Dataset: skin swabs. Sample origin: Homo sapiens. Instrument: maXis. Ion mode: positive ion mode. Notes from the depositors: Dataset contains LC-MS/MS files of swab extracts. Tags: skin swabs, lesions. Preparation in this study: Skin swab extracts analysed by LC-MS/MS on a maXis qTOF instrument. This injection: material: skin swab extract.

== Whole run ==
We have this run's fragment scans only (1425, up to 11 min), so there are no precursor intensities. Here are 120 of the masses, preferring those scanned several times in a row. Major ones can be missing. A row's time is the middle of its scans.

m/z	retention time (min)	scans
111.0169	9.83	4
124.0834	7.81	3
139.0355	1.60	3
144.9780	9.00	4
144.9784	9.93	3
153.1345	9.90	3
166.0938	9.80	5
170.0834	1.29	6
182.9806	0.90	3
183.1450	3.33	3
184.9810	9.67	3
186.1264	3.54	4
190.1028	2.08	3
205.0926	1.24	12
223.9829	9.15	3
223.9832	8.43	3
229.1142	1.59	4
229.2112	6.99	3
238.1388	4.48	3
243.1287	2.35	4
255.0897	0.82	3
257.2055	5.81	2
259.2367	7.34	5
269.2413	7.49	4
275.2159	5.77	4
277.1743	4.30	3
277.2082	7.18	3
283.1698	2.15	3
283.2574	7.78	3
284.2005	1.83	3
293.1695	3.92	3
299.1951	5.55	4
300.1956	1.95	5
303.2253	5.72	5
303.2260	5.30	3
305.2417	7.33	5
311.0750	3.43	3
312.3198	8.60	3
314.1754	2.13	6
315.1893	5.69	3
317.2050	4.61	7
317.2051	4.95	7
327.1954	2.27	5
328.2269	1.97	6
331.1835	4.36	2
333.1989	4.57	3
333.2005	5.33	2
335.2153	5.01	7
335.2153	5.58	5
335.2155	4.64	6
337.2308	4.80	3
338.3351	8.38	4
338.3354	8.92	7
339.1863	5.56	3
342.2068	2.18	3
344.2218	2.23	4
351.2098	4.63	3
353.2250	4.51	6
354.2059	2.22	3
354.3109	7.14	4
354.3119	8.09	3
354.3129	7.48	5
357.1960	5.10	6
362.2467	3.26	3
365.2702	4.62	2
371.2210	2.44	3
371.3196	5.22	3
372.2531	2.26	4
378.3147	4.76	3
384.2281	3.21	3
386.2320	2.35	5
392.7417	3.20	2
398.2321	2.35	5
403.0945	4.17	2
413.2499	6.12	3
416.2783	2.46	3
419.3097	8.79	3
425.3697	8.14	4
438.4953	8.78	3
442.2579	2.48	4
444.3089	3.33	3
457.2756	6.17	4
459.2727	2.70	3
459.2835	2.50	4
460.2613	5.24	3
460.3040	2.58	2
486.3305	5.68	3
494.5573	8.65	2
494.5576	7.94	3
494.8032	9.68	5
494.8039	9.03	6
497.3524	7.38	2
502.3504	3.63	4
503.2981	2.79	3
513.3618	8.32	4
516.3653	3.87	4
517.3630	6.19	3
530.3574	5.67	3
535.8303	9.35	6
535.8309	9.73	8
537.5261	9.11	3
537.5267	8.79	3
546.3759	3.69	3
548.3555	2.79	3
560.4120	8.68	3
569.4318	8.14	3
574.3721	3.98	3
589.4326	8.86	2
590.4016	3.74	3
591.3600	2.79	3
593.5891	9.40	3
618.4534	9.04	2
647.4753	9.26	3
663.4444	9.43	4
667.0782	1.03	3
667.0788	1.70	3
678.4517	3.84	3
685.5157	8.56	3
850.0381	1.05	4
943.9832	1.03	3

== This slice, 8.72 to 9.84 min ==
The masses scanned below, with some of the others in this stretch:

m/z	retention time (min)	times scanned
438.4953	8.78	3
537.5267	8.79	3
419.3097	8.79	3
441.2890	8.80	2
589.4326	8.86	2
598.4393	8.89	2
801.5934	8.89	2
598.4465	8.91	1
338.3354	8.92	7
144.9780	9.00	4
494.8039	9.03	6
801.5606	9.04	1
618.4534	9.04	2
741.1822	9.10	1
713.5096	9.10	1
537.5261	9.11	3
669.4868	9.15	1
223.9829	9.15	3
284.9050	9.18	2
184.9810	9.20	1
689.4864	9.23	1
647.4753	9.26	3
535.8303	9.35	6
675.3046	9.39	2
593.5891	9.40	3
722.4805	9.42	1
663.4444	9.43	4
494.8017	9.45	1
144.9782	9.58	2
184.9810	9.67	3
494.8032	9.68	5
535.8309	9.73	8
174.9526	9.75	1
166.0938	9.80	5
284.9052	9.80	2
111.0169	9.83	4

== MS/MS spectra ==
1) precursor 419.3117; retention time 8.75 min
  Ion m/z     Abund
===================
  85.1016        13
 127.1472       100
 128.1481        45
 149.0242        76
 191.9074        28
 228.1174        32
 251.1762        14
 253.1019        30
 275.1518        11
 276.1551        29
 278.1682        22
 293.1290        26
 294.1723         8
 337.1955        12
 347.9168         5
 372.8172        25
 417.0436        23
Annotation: Ion formula C26H43O4+; adduct and structure open. This scan alone may not settle the call. Much of the strong signal is not assigned to this ion.

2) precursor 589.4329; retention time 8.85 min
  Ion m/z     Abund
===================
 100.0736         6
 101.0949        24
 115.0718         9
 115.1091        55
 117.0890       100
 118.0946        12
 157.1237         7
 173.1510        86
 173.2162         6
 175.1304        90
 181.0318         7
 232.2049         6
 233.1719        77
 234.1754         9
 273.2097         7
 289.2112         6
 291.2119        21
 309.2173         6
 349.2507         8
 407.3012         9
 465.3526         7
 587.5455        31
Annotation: Low-mass fragments fit 157.1237 C9H17O2+.

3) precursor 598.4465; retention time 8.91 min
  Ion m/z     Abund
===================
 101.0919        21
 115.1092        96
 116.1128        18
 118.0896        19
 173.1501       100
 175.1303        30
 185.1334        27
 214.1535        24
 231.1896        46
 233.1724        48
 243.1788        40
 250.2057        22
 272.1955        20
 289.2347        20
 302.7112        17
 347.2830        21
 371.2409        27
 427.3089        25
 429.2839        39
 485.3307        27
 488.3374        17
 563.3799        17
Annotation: Tentative composition C30H64NO10+. This scan alone may not settle the call. Much of the strong signal is not assigned to this ion.

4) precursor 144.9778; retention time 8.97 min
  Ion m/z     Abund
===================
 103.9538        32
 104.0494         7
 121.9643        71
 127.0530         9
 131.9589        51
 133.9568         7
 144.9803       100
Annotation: Likely inorganic or metal-containing ion. Estimated probability 0.80.

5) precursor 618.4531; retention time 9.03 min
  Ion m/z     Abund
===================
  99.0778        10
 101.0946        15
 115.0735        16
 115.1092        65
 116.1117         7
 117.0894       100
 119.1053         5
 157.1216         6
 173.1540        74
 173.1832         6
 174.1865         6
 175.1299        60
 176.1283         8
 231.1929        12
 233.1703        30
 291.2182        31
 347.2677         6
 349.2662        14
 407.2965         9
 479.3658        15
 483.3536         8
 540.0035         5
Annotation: Low-mass fragments fit 174.1865 C10H24NO+, 119.1053 C6H15O2+.

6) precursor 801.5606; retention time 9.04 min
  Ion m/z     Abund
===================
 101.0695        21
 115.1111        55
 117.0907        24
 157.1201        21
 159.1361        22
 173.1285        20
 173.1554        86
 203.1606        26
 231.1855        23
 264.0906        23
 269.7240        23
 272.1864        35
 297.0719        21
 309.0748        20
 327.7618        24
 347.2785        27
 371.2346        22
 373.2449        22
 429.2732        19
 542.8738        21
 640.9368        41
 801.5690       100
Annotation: Low-mass fragments fit 173.1554 C10H21O2+, 101.0695 C4H9N2O+.

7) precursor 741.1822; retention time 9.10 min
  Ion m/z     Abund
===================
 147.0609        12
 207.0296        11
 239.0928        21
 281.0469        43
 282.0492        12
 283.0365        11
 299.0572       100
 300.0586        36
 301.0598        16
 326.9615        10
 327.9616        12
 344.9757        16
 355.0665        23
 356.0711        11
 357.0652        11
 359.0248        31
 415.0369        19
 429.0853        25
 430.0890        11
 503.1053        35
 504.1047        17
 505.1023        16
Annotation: Likely siloxane background ion. This scan alone may not settle the call. Estimated probability 0.76.

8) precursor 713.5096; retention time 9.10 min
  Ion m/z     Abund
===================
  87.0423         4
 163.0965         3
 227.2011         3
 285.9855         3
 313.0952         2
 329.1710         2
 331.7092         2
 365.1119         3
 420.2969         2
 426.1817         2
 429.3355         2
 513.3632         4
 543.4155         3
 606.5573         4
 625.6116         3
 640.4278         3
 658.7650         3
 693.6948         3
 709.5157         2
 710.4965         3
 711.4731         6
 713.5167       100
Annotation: Tentative composition C38H74NaO10+. This ion alone may not settle the call.

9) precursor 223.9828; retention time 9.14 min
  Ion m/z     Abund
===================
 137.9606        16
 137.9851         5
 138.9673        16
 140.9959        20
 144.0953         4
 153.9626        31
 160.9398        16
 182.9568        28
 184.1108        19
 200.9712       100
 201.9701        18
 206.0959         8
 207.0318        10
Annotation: Likely inorganic or metal-containing ion. This scan alone may not settle the call. Estimated probability 0.75.

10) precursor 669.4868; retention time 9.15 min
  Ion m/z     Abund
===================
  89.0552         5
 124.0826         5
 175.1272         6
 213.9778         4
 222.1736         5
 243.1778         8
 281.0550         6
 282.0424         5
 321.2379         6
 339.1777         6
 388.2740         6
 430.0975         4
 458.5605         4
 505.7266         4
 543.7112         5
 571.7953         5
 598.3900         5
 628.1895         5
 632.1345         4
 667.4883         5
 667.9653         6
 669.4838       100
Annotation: Tentative composition C36H70NaO9+. This ion alone may not settle the call.

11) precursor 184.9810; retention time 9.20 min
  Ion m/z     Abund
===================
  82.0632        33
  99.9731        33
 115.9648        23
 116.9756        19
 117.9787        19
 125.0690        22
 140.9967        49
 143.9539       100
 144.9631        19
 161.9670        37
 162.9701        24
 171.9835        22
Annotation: Likely inorganic or metal-containing ion. This scan alone may not settle the call. Estimated probability 0.73.

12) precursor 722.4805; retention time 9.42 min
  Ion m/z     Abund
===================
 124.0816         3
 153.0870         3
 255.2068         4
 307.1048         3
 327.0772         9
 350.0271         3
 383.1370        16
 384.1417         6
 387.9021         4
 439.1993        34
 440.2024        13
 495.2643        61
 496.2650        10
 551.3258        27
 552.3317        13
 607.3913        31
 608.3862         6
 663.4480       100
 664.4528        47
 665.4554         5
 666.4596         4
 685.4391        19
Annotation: Assigned product ions: 663.4480 C42H64O4P+, 495.2643 C30H40O4P+. Tentative composition C44H69NO5P+. Estimated probability 0.58.

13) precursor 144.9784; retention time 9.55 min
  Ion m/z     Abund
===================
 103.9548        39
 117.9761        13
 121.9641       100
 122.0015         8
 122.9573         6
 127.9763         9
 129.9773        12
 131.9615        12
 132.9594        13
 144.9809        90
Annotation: Likely inorganic or metal-containing ion. Estimated probability 0.80.

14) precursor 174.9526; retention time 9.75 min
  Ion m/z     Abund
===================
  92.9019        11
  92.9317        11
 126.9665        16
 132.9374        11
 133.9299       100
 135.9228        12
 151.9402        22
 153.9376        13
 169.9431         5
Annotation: Likely inorganic or metal-containing ion. This scan alone may not settle the call. Estimated probability 0.78.

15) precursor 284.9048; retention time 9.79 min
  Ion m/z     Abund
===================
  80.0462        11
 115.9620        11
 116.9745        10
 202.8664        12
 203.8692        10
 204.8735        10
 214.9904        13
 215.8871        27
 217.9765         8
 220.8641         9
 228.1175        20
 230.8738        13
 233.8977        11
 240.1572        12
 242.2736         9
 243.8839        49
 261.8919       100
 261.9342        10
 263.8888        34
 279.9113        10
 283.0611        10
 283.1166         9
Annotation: Likely inorganic or metal-containing ion. This scan alone may not settle the call. Estimated probability 0.76.

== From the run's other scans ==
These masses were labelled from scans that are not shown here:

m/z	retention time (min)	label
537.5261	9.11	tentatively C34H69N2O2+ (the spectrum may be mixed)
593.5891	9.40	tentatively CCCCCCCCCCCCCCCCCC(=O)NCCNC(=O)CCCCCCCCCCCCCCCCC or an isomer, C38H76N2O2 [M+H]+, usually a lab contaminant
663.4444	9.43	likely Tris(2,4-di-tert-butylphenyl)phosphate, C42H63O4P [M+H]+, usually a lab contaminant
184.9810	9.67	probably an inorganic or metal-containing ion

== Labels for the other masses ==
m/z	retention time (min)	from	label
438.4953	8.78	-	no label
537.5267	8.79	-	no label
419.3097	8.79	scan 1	probably C26H43O4+ (the spectrum may be mixed)
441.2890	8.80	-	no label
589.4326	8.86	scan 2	no label
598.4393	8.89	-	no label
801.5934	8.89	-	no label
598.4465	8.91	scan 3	tentatively C30H64NO10+ (the spectrum may be mixed)
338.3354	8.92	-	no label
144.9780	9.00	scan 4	probably an inorganic or metal-containing ion
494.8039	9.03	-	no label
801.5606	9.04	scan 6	no label
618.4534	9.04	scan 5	no label
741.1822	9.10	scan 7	probably a siloxane background ion
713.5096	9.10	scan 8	tentatively C38H74NaO10+
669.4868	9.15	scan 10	tentatively C36H70NaO9+
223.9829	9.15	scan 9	probably an inorganic or metal-containing ion
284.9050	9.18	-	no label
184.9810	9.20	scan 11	probably an inorganic or metal-containing ion
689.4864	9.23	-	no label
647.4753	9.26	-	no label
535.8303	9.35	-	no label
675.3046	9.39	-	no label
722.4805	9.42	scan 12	tentatively C44H69NO5P+
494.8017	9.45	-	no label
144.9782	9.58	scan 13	probably an inorganic or metal-containing ion
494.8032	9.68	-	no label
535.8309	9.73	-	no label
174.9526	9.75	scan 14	probably an inorganic or metal-containing ion
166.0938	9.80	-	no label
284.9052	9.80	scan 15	probably an inorganic or metal-containing ion
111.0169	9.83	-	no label